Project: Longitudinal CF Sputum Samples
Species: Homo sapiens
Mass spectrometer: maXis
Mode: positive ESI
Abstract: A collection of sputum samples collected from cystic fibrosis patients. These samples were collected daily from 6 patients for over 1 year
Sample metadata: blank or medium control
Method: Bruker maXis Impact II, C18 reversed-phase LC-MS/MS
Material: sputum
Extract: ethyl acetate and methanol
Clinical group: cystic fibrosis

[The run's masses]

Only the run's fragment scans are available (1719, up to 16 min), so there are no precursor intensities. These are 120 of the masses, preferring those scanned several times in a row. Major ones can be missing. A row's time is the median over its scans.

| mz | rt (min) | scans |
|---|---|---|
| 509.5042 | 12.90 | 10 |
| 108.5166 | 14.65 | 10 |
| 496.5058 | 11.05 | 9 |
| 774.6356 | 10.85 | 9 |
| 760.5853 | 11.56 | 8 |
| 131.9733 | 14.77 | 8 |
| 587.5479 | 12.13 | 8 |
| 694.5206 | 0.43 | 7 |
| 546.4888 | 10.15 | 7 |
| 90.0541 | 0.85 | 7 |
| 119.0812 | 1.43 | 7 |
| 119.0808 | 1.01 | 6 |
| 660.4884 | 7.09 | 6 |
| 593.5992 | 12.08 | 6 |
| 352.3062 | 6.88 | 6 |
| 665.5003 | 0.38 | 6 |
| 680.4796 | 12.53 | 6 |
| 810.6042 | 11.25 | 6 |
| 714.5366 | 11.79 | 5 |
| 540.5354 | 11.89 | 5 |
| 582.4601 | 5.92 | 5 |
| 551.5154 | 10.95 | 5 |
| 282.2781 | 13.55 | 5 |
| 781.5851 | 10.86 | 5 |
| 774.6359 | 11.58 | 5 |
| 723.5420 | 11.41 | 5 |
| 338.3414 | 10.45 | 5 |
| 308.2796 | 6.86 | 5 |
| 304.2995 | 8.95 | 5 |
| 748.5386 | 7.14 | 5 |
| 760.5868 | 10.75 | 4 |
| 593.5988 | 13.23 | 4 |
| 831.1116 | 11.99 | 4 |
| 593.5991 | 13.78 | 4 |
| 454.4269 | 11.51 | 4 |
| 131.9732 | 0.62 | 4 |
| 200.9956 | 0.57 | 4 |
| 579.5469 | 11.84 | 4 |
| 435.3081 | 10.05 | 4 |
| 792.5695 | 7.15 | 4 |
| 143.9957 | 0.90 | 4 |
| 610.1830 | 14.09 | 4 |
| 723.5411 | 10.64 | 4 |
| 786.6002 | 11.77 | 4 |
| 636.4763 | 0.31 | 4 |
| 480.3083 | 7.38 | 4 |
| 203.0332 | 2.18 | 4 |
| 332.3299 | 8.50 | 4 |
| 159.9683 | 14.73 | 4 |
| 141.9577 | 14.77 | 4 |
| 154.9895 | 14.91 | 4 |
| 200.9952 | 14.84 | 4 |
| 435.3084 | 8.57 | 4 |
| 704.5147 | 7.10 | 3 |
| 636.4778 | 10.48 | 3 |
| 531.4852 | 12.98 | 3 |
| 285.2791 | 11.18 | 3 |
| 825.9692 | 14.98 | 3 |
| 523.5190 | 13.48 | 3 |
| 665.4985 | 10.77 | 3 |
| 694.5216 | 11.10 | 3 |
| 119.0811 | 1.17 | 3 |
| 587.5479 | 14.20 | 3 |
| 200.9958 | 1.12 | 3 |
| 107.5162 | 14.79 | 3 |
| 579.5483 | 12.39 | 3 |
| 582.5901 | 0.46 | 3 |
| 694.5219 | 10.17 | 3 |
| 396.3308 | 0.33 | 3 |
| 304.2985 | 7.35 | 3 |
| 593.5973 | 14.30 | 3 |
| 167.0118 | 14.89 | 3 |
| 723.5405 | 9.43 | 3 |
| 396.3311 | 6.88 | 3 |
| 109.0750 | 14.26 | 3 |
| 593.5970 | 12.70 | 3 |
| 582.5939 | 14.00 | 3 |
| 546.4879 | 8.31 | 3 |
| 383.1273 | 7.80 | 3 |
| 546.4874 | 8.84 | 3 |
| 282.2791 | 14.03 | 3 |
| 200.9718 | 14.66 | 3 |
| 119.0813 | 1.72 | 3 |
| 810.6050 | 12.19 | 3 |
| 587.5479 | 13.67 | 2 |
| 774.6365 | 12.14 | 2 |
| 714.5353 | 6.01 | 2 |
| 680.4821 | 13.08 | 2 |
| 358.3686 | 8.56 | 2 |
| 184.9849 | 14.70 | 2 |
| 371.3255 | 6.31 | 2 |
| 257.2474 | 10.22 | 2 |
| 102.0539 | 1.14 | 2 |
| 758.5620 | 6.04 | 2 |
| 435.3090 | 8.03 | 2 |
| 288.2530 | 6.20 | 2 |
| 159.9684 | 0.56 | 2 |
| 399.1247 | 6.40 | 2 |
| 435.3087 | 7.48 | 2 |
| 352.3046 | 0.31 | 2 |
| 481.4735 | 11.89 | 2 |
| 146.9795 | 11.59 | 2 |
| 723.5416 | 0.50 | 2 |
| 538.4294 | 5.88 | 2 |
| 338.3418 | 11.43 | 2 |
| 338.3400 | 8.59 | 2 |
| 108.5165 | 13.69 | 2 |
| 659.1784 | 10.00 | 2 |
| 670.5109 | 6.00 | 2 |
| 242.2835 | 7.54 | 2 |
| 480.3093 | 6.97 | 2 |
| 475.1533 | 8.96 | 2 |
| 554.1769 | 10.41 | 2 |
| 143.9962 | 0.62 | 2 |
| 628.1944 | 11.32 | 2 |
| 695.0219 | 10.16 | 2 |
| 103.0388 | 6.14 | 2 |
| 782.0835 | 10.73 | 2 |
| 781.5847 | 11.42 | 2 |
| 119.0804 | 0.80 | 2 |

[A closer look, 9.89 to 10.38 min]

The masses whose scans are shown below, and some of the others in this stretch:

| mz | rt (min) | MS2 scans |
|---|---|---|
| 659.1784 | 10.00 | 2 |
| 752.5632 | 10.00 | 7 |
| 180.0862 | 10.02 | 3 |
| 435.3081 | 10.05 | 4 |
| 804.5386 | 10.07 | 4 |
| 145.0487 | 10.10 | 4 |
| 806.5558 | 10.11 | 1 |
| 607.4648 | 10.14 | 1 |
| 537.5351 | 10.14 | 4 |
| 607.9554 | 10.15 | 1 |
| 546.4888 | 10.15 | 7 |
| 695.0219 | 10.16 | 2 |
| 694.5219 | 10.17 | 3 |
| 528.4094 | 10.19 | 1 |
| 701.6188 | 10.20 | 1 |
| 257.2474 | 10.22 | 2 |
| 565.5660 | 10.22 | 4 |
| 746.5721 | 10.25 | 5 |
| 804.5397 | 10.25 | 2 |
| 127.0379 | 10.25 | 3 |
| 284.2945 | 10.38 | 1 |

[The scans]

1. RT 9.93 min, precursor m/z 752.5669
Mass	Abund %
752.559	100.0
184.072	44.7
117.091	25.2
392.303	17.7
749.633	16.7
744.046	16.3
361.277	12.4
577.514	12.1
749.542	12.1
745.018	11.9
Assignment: No confident match or formula.

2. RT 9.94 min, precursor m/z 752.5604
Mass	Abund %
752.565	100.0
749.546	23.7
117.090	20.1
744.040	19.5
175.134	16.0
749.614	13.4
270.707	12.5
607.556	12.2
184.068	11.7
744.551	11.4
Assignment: Best ion formula, uncertain: C43H79NO7P+.

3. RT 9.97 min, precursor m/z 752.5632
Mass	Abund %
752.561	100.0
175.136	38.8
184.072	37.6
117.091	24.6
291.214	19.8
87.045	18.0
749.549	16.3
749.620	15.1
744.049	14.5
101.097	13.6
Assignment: Best ion formula, uncertain: C43H79NO7P+. This scan alone may not settle the call.

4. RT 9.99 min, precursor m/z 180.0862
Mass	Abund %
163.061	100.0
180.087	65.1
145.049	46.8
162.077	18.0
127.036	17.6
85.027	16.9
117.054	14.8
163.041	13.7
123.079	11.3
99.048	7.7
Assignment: Ion C6H14NO5+, likely [M+NH4]+ of C6H10O5; structure open.
Peaks: 85.027: C4H5O2+; 117.054: C5H9O3+; 145.049: C6H9O4+; 162.077: C6H12NO4+; 163.061: C6H11O5+; 180.087: precursor
Possible structures for C6H10O5 [M+NH4]+ (probability): Meglutol, CC(O)(CC(=O)O)CC(=O)O (0.10); 1,6-anhydro-b-glucose, OC1C2COC(O2)C(O)C1O (0.06); not listed (0.84)

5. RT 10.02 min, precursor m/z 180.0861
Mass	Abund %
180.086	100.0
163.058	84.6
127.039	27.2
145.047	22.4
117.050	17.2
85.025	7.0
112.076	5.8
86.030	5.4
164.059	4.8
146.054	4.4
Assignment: Ion C6H14NO5+, likely [M+NH4]+ of C6H10O5; structure open. This scan alone may not settle the call.
Peaks: 127.039: C6H7O3+; 163.058: C6H11O5+; 180.086: precursor
Possible structures for C6H10O5 [M+NH4]+ (probability): Meglutol, CC(O)(CC(=O)O)CC(=O)O (0.19); 1,6-anhydro-b-glucose, OC1C2COC(O2)C(O)C1O (0.06); not listed (0.75)

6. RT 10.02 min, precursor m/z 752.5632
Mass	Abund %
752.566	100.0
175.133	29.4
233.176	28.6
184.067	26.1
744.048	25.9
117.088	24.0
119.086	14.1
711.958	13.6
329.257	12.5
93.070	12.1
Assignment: Small ions: 119.086 C9H11+, 93.070 C7H9+.

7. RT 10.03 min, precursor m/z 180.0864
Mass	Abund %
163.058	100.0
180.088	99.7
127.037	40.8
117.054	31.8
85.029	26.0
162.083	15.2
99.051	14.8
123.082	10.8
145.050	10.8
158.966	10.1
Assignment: Ion formula C6H14NO5+; adduct and structure open.
Peaks: 85.029: C4H5O2+; 117.054: C5H9O3+; 127.037: C6H7O3+; 145.050: C6H9O4+; 163.058: C6H11O5+; 180.088: precursor
Possible structures for C6H10O5 [M+NH4]+ (probability): 1,6-anhydro-b-glucose, OC1C2COC(O2)C(O)C1O (0.10); not listed (0.90)

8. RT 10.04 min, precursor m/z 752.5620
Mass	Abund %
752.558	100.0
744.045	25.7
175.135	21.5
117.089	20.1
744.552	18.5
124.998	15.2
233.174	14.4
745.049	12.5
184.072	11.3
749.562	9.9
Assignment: Best ion formula, uncertain: C43H79NO7P+. This scan alone may not settle the call.

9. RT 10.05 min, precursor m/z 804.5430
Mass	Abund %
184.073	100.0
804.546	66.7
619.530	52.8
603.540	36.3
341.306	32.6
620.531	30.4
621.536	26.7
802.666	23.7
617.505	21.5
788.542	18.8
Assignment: Not annotated.

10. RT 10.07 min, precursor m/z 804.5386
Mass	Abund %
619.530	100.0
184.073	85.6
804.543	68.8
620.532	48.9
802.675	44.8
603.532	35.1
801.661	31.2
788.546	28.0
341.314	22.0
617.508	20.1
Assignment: Likely the lipid PS 36:2;O (C42H78NO11P, [M+H]+).
Peaks: 184.073: C5H15NO4P+; 603.532: C39H71O4+; 619.530: C39H71O5+; 804.543: precursor

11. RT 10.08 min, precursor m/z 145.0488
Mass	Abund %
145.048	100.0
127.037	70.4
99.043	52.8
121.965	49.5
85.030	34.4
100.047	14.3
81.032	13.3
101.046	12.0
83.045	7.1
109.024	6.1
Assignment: Ion formula C6H9O4+; adduct and structure open. This scan alone may not settle the call.

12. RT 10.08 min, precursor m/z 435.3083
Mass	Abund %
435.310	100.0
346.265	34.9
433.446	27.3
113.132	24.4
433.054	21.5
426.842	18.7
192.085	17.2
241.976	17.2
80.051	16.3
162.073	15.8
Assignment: Small ions: 113.132 C8H17+.

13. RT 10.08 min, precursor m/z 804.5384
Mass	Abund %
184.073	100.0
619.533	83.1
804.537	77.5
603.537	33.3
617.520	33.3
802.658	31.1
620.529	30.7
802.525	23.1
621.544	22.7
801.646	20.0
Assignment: Likely the lipid PS 36:2;O (C42H78NO11P, [M+H]+).
Peaks: 184.073: C5H15NO4P+; 603.537: C39H71O4+; 619.533: C39H71O5+; 621.544: C39H73O5+; 804.537: precursor

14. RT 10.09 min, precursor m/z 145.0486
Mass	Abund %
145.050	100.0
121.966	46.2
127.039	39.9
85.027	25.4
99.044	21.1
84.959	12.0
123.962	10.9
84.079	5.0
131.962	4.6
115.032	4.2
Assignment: Ion formula C6H9O4+; adduct and structure open.
Peaks: 85.027: C4H5O2+; 99.044: C5H7O2+; 127.039: C6H7O3+; 145.050: precursor

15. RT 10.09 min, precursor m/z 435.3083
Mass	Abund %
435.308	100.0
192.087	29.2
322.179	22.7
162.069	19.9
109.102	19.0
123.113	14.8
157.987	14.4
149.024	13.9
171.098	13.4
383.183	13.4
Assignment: No confident match or formula.

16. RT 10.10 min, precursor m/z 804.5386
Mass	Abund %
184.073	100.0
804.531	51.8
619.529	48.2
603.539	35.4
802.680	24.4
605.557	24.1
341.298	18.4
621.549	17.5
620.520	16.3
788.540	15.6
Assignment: Likely the lipid PS 36:2;O (C42H78NO11P, [M+H]+).
Peaks: 184.073: C5H15NO4P+; 619.529: C39H71O5+; 621.549: C39H73O5+; 804.531: precursor

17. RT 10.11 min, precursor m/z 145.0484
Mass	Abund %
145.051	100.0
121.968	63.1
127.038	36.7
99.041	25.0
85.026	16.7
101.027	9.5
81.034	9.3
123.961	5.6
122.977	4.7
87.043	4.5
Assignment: Neutral losses: H2O to 127.038. Small ions: 87.043 C4H7O2+.

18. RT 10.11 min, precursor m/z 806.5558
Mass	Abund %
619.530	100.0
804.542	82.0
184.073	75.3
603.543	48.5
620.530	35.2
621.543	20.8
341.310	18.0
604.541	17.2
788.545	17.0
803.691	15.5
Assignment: Neutral losses: H2O to 788.545.

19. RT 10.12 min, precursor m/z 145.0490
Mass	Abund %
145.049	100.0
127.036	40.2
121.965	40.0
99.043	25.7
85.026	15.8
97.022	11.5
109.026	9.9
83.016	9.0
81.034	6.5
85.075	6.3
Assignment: Best ion formula, uncertain: C6H9O4+. The call may need more than this one scan.

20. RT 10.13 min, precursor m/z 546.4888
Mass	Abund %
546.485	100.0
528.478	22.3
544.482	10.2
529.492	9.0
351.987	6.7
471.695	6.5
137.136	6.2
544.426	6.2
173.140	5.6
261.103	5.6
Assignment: Neutral losses: H2O to 528.478.

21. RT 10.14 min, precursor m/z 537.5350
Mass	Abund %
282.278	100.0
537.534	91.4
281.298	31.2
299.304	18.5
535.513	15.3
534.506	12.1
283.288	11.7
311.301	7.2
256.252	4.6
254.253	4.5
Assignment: Best ion formula, uncertain: C34H69N2O2+.
Peaks: 282.278: C18H36NO+; 299.304: C18H39N2O+; 537.534: precursor
Possible structures for C34H68N2O2 [M+H]+ (probability): N-[2-(hexadecanoylamino)ethyl]hexadecanamide, CCCCCCCCCCCCCCCC(=O)NCCNC(=O)CCCCCCCCCCCCCCC (0.29); not listed (0.71)

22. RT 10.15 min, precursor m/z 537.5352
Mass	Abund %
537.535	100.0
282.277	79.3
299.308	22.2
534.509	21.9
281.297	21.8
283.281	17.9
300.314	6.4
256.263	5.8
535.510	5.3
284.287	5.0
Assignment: Best ion formula, uncertain: C34H69N2O2+.
Peaks: 256.263: C16H34NO+; 281.297: C18H37N2+; 282.277: C18H36NO+; 537.535: precursor
Possible structures for C34H68N2O2 [M+H]+ (probability): N-[2-(hexadecanoylamino)ethyl]hexadecanamide, CCCCCCCCCCCCCCCC(=O)NCCNC(=O)CCCCCCCCCCCCCCC (0.20); 2-hexyl-N-[2-(2-hexyldecanoylamino)ethyl]decanamide, CCCCCCCCC(CCCCCC)C(=O)NCCNC(=O)C(CCCCCC)CCCCCCCC (0.03); not listed (0.77)

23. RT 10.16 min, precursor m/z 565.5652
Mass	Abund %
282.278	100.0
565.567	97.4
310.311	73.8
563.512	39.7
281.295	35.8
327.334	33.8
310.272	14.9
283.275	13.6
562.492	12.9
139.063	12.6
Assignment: Best ion formula, uncertain: C36H73N2O2+.
Peaks: 281.295: C18H37N2+; 282.278: C18H36NO+; 283.275: C17H35N2O+; 310.272: C19H36NO2+; 310.311: C20H40NO+; 327.334: C20H43N2O+; 565.567: precursor
Possible structures for C36H72N2O2 [M+H]+ (probability): N-[2-(hexadecanoylamino)ethyl]octadecanamide, CCCCCCCCCCCCCCCCCC(=O)NCCNC(=O)CCCCCCCCCCCCCCC (0.20); N-[4-(hexadecanoylamino)butyl]hexadecanamide, CCCCCCCCCCCCCCCC(=O)NCCCCNC(=O)CCCCCCCCCCCCCCC (0.12); not listed (0.68)

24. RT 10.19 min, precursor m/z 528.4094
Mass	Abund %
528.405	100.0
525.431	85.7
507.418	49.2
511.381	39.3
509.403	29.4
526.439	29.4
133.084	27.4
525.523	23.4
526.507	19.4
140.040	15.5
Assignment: Neutral losses: NH3 to 511.381.

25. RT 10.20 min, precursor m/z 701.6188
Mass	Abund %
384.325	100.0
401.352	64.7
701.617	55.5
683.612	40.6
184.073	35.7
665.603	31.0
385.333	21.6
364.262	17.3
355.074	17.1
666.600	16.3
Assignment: Neutral losses: H2O to 683.612.

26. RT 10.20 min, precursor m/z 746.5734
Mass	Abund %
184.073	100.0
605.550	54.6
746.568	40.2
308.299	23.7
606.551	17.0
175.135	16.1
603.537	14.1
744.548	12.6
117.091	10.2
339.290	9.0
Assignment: Best ion formula, uncertain: C41H81NO8P+. Likely class: Glycerophospholipids.
Peaks: 117.091: C6H13O2+; 184.073: C5H15NO4P+; 339.290: C21H39O3+; 603.537: C39H71O4+; 605.550: C39H73O4+; 746.568: precursor

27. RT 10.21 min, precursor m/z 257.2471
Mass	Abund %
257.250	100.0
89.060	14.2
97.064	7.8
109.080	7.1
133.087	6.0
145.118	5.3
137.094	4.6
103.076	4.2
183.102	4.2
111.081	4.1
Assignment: Small ions: 89.060 C4H9O2+. Possible markers: 89.060 (polyethylene glycol unit).

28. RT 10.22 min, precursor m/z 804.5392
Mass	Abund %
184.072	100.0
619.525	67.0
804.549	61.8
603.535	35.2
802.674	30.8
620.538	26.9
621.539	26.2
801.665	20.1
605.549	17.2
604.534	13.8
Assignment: Likely the lipid PS 36:2;O (C42H78NO11P, [M+H]+).
Peaks: 184.072: C5H15NO4P+; 603.535: C39H71O4+; 605.549: C39H73O4+; 620.538: C35H75NO5P+

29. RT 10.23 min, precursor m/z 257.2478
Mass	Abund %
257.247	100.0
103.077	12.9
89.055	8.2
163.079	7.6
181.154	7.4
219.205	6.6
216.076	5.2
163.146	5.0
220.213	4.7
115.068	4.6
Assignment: Best ion formula, uncertain: C16H33O2+. This scan alone may not settle the call.

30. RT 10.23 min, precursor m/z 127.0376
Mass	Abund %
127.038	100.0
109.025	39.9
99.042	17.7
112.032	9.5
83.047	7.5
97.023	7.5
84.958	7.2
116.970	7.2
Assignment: Ion formula C6H7O3+; adduct and structure open. This scan alone may not settle the call.

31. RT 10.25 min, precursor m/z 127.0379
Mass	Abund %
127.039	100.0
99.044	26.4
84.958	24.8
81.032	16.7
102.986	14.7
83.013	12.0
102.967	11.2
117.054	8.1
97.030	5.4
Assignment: Ion formula C6H7O3+; adduct and structure open. This scan alone may not settle the call.

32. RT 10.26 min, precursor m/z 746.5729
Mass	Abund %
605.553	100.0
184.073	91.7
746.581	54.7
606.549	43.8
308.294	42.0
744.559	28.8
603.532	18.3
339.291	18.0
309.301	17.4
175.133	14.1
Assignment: Neutral losses: C2H8NO4P to 605.553.

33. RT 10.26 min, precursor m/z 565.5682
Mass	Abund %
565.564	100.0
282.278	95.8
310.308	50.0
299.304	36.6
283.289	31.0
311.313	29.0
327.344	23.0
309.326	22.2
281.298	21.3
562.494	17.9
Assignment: Best ion formula, uncertain: C36H73N2O2+. The call may need more than this one scan.
Peaks: 282.278: C18H36NO+; 299.304: C18H39N2O+; 309.326: C20H41N2+; 310.308: C20H40NO+; 565.564: precursor
Possible structures for C36H72N2O2 [M+H]+ (probability): N-[2-(hexadecanoylamino)ethyl]octadecanamide, CCCCCCCCCCCCCCCCCC(=O)NCCNC(=O)CCCCCCCCCCCCCCC (0.08); CCCCCCCCCCCCCCCC(=O)NCCN(CC)C(=O)CCCCCCCCCCCCCCC (in silico) (0.04); not listed (0.88)

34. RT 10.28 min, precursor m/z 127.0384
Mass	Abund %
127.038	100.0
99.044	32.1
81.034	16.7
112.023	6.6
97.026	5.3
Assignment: Ion formula C6H7O3+; adduct and structure open.
Peaks: 81.034: C5H5O+; 99.044: C5H7O2+; 127.038: precursor

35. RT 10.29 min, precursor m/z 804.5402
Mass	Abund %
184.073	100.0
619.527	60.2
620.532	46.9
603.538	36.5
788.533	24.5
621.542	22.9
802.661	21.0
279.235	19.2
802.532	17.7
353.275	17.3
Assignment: Likely the lipid PS 36:2;O (C42H78NO11P, [M+H]+).
Peaks: 184.073: C5H15NO4P+; 603.538: C39H71O4+; 619.527: C39H71O5+; 620.532: C35H75NO5P+; 621.542: C39H73O5+

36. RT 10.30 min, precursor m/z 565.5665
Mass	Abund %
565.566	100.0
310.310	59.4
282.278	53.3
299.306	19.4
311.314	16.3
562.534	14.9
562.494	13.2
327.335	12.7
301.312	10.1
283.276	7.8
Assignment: Best ion formula, uncertain: C36H73N2O2+.
Peaks: 282.278: C18H36NO+; 299.306: C18H39N2O+; 301.312: C19H41O2+; 310.310: C20H40NO+; 327.335: C20H43N2O+; 565.566: precursor
Possible structures for C36H72N2O2 [M+H]+ (probability): N-[2-(hexadecanoylamino)ethyl]octadecanamide, CCCCCCCCCCCCCCCCCC(=O)NCCNC(=O)CCCCCCCCCCCCCCC (0.22); N-[4-(hexadecanoylamino)butyl]hexadecanamide, CCCCCCCCCCCCCCCC(=O)NCCCCNC(=O)CCCCCCCCCCCCCCC (0.12); not listed (0.66)

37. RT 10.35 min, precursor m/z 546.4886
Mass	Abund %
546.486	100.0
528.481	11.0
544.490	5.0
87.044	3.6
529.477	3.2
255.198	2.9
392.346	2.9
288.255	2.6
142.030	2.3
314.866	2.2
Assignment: Neutral losses: H2O to 528.481. Small ions: 87.044 C4H7O2+.

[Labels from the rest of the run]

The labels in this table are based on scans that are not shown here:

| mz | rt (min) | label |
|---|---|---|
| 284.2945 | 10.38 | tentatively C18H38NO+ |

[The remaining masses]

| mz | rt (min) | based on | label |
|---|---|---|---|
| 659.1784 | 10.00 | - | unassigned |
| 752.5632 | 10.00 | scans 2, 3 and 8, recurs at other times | tentatively C43H79NO7P+ (perhaps background, or a peak's tail) |
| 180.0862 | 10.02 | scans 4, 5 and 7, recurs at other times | probably C6H10O5 [M+NH4]+ (perhaps background, or a peak's tail) |
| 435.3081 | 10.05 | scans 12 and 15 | unassigned |
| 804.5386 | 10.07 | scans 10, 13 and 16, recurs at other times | likely PS 36:2;O, C42H78NO11P [M+H]+ (perhaps background, or a peak's tail) |
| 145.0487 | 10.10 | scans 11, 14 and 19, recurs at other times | probably C6H9O4+ (perhaps background, or a peak's tail) |
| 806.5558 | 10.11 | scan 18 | unassigned |
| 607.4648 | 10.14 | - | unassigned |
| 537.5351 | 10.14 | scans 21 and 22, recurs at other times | tentatively C34H69N2O2+ (perhaps background, or a peak's tail) |
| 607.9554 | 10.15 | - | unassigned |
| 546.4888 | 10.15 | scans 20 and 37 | unassigned |
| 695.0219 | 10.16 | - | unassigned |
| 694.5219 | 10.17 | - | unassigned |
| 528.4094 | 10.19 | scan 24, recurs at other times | unassigned (perhaps background, or a peak's tail) |
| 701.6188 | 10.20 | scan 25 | unassigned |
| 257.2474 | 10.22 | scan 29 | tentatively C16H33O2+ |
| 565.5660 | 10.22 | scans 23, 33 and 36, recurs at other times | tentatively C36H73N2O2+ (perhaps background, or a peak's tail) |
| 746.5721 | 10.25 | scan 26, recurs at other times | tentatively C41H81NO8P+ (perhaps background, or a peak's tail) |
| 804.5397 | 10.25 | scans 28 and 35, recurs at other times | likely PS 36:2;O, C42H78NO11P [M+H]+ (perhaps background, or a peak's tail) |
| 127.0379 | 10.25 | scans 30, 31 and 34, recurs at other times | probably C6H7O3+ (perhaps background, or a peak's tail) |